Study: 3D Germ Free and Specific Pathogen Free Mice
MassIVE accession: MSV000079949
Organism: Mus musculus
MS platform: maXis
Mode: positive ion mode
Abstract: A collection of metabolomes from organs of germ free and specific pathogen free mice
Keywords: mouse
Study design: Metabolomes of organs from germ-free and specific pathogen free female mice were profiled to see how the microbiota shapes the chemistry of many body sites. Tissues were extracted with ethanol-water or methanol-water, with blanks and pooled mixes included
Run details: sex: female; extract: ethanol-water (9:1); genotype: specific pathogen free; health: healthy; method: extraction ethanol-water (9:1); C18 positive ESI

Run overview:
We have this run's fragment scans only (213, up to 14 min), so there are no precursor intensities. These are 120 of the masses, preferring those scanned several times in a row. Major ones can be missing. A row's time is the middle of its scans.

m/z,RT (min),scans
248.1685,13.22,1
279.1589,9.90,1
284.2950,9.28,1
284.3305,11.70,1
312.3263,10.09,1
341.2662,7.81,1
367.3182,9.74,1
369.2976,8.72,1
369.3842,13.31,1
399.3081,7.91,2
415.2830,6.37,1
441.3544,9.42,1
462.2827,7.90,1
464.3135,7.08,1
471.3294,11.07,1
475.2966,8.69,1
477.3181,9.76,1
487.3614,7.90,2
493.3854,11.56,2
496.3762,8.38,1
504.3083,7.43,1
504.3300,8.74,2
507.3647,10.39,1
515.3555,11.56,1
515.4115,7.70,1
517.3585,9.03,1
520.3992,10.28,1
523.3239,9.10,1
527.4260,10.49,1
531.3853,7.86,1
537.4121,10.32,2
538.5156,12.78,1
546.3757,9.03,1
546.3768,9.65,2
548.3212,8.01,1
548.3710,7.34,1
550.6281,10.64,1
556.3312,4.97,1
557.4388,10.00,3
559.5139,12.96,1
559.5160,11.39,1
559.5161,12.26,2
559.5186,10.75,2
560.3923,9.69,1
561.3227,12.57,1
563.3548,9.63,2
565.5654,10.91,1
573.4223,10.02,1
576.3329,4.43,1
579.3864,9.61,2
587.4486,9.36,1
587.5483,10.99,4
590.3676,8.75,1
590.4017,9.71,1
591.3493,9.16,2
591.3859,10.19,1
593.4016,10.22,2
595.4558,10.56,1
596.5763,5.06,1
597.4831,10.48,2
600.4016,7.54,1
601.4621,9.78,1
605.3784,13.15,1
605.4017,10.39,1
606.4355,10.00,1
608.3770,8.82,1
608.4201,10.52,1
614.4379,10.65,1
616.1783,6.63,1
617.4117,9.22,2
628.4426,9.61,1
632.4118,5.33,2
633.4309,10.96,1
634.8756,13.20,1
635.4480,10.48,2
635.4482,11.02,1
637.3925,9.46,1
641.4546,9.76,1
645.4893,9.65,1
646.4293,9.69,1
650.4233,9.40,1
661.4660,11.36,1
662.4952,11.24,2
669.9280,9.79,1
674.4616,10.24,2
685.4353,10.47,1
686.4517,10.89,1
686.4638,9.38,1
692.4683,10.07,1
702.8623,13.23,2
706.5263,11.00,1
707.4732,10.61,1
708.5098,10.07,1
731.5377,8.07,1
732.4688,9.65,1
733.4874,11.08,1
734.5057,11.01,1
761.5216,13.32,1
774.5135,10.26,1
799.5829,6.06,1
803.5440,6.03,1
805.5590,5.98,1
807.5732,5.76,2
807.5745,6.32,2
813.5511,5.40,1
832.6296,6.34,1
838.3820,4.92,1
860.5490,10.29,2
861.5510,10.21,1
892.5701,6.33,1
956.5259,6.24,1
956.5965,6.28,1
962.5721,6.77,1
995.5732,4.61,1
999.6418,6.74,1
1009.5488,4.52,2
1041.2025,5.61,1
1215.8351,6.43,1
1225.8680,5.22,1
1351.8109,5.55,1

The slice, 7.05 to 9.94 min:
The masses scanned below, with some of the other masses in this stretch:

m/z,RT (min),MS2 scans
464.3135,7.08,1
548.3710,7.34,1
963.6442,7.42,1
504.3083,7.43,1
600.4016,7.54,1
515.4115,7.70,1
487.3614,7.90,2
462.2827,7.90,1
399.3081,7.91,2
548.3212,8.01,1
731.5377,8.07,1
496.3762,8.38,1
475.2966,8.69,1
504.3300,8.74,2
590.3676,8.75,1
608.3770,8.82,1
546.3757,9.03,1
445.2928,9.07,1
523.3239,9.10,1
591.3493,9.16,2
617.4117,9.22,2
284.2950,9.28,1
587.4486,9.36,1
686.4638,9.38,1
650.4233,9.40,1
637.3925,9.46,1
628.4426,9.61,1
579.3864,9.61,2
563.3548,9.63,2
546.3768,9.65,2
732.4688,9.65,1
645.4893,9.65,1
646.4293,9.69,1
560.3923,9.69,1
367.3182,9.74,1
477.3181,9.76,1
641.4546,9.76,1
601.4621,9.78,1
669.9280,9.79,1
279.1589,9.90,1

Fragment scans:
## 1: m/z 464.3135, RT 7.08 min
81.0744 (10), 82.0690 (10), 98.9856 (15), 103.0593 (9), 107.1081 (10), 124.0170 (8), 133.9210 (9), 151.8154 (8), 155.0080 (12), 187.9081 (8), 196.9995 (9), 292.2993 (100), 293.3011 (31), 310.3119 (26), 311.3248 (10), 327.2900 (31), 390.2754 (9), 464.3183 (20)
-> Probably LPE O-18:2, C23H46NO6P, as [M+H]+.
Annotated peaks:
  m/z 464.3183 precursor
  m/z 390.2754 C20H41NO4P+ loss of C3H6O2
  m/z 327.2900 C20H39O3+
  m/z 310.3119 C20H40NO+
  m/z 292.2993 C20H38N+

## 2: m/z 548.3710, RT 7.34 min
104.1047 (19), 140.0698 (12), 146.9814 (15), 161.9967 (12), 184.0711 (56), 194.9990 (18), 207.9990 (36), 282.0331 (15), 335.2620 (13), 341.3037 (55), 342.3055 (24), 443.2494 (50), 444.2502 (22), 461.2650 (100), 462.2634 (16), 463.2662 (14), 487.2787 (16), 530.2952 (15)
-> Ion formula C28H55NO7P+; adduct and structure open.

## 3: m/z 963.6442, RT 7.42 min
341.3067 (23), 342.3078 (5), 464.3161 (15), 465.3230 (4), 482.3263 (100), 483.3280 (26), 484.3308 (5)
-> Ion formula C46H97N2O14P2+; adduct and structure open.

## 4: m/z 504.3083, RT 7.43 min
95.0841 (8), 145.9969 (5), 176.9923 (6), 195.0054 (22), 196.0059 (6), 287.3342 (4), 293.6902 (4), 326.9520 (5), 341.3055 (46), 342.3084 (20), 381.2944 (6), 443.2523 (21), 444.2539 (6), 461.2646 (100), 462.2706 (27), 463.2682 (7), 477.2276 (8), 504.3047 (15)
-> A weak lead: LPE 18:0, C23H48NO7P, [M+Na]+.
Annotated peaks:
  m/z 504.3047 precursor
  m/z 461.2646 C21H43NaO7P+ loss of C2H5N
  m/z 443.2523 C21H41NaO6P+ loss of C2H7NO
  m/z 341.3055 C21H41O3+
  m/z 176.9923 C3H7NaO5P+
  m/z 145.9969 C2H6NNaO3P+

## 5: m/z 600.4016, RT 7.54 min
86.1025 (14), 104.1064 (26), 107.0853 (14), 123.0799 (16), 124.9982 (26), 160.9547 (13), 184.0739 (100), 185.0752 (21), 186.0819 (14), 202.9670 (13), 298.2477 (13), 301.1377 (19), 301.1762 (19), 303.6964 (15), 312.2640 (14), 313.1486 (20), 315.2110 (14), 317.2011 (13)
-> Lipid: LPC 24:4 (C32H58NO7P, [M+H]+).
Annotated peaks:
  m/z 315.2110 C24H27+
  m/z 301.1762 C12H30O6P+
  m/z 184.0739 C5H15NO4P+
  m/z 123.0799 C8H11O+
  m/z 107.0853 C8H11+
  m/z 104.1064 C5H14NO+

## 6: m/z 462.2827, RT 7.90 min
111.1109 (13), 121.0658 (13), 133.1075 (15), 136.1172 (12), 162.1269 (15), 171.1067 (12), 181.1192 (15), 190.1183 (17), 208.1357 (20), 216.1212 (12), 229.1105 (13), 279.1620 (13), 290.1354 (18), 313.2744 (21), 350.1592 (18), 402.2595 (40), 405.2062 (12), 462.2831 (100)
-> Ion formula probably C24H41NNaO6+.

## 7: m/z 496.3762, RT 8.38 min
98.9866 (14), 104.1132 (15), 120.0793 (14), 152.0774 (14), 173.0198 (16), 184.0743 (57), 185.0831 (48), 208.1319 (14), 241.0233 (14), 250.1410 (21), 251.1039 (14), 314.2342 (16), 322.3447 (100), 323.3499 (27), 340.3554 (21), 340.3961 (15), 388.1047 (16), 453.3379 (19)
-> Ion formula probably C25H55NO6P+.

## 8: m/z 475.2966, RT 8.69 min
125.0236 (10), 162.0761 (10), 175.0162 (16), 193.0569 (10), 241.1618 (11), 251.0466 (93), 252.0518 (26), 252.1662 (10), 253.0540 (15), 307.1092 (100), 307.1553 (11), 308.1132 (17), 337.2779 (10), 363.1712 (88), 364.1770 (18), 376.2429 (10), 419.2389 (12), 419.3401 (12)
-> Ion C28H44O4P+, likely [M+H]+ of C28H43O4P; structure open. Class: Organic phosphoric acids and derivatives.
Ranked candidates for C28H43O4P [M+H]+:
  CC(C)(C)CC(C)(C)c1ccc(OP(=O)(O)Oc2ccc(C(C)(C)CC(C)(C)C)cc2)cc1, p=32%
  bis(4-tert-butylphenyl) 2-ethylhexyl phosphate, CCCCC(CC)COP(=O)(Oc1ccc(C(C)(C)C)cc1)Oc1ccc(C(C)(C)C)cc1, p=19%
  bis(4-octylphenyl) hydrogen phosphate, CCCCCCCCc1ccc(OP(=O)(O)Oc2ccc(CCCCCCCC)cc2)cc1, p=8%
  bis(2,4-ditert-butylphenyl) hydrogen phosphate, CC(C)(C)c1ccc(OP(=O)(O)Oc2ccc(C(C)(C)C)cc2C(C)(C)C)c(C(C)(C)C)c1, p=6%
  2-hexyldecyl diphenyl phosphate, CCCCCCCCC(CCCCCC)COP(=O)(Oc1ccccc1)Oc1ccccc1, p=5%
  other, p=30%
Annotated peaks:
  m/z 363.1712 C20H28O4P+
  m/z 307.1092 C16H20O4P+
  m/z 251.0466 C12H12O4P+
  m/z 175.0162 C6H8O4P+

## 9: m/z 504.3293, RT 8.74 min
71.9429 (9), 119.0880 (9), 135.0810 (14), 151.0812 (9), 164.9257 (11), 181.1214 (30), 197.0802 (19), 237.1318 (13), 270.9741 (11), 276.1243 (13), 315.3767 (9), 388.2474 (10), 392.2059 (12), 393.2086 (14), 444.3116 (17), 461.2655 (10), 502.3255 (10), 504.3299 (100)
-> Ion formula probably C27H47NNaO6+. This scan alone may not settle the call.
Annotated peaks:
  m/z 504.3299 precursor
  m/z 444.3116 C27H42NO4+
  m/z 392.2059 C19H31NNaO6+
  m/z 388.2474 C21H35NNaO4+
  m/z 276.1243 C15H18NO4+
  m/z 237.1318 C10H21O6+
  m/z 197.0802 C10H13O4+
  m/z 181.1214 C11H17O2+
  m/z 135.0810 C9H11O+

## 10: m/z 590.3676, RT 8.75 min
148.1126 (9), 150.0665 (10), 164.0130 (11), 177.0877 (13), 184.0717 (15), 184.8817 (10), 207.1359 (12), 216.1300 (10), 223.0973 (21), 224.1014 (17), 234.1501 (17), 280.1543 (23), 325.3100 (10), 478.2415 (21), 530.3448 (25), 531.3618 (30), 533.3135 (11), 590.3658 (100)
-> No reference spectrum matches. No formula scored well. Neutral losses: C2H4O2 to 530.3448. By mass alone: 148.1126 C10H14N+.

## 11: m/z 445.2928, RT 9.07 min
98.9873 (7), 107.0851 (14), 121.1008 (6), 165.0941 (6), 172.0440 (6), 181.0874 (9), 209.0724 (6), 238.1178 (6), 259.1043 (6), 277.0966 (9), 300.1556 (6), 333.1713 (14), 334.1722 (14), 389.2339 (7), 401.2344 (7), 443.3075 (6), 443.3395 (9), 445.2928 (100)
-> Ion formula probably C25H42NaO5+. This ion alone may not settle the call.

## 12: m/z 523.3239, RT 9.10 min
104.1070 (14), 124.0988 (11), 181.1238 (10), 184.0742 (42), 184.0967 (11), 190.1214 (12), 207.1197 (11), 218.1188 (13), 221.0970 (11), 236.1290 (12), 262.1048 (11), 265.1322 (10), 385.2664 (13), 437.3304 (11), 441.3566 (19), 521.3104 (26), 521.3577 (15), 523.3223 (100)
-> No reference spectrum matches. No formula scored well. By mass alone: 104.1070 C5H14NO+. Commonly read as 104.1070 (choline), though other structures fit.

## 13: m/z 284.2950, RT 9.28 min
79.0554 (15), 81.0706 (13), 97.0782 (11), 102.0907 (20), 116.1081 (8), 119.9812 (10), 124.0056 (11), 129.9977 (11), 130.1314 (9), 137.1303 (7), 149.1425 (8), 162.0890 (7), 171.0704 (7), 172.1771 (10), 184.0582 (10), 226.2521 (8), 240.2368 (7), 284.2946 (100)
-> Ion formula C18H38NO+; adduct and structure open.

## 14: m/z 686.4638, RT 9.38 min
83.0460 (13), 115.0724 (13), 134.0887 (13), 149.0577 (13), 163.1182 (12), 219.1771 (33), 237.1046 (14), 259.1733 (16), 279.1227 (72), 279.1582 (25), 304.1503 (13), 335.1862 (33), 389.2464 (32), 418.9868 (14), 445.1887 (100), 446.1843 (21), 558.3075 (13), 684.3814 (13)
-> Ion formula C40H64NO8+; adduct and structure open. This scan alone may not settle the call.

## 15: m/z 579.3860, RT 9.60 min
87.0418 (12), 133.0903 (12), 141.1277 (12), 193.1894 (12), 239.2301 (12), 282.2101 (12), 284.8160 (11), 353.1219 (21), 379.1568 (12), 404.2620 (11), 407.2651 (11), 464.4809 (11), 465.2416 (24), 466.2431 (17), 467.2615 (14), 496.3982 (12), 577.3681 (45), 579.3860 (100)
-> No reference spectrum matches. No formula scored well. By mass alone: 141.1277 C9H17O+.

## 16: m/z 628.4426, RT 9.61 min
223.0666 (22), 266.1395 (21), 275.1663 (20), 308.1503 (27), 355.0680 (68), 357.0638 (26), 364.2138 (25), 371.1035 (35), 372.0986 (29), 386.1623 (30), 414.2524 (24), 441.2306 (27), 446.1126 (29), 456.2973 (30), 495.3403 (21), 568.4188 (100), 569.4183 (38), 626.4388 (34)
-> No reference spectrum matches. No formula scored well.

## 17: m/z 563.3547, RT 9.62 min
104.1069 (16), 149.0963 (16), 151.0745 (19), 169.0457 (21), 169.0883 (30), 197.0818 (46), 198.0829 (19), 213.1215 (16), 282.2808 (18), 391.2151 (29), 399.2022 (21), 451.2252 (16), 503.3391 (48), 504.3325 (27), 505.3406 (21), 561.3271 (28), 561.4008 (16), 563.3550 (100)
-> Ion formula probably C30H52NaO8+. This scan alone may not settle the call. Much of the strong signal is not assigned to this ion.

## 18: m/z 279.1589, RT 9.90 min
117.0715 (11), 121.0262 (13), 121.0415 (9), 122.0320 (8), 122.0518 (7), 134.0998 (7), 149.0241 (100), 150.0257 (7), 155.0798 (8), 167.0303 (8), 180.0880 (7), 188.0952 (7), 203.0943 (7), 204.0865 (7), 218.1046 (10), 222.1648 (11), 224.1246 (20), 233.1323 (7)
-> Ion C16H23O4+, likely [M+H]+ of C16H22O4; structure open.
Ranked candidates for C16H22O4 [M+H]+:
  Diisobutyl phthalate, CC(C)COC(=O)c1ccccc1C(=O)OCC(C)C, p=8%
  Octyl hydrogen phthalate, CCCCCCCCOC(=O)c1ccccc1C(=O)O, p=8%
  Dibutyl phthalate, CCCCOC(=O)c1ccccc1C(=O)OCCCC, p=4%
  other, p=80%
Annotated peaks:
  m/z 149.0241 C8H5O3+

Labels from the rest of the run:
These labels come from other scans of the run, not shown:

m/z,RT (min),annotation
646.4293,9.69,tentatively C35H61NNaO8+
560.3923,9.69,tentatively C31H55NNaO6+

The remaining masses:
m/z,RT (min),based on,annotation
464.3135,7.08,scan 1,"likely LPE O-18:2, C23H46NO6P [M+H]+"
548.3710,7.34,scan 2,probably C28H55NO7P+
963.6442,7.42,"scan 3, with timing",probably [2M+H]+ of the molecule that gives 504.3083 (tentatively LPE 18:0)
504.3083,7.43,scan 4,"tentatively LPE 18:0, C23H48NO7P [M+Na]+"
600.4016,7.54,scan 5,"LPC 24:4, C32H58NO7P [M+H]+"
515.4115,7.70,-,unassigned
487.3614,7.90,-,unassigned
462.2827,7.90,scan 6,tentatively C24H41NNaO6+
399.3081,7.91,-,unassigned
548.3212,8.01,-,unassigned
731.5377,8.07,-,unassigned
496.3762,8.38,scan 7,tentatively C25H55NO6P+
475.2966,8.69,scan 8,probably C28H43O4P [M+H]+
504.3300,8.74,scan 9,tentatively C27H47NNaO6+
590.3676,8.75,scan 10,unassigned
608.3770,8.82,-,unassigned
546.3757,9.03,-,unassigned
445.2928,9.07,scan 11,tentatively C25H42NaO5+
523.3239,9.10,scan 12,unassigned
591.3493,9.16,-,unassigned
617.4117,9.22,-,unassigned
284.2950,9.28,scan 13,probably C18H38NO+
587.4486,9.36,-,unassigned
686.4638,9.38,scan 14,probably C40H64NO8+
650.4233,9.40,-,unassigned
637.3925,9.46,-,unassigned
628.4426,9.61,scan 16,unassigned
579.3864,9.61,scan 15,unassigned
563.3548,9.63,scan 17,tentatively C30H52NaO8+ (the spectrum may be mixed)
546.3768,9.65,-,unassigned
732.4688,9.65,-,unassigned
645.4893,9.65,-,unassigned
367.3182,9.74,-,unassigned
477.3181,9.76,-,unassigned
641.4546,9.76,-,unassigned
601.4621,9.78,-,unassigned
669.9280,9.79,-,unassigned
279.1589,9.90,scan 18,probably C16H22O4 [M+H]+

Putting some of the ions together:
- At 7.43 min, 2 masses probably come from one molecule, tentatively LPE 18:0 (C23H48NO7P): 504.3083 [M+Na]+ and 963.6442 [2M+H]+.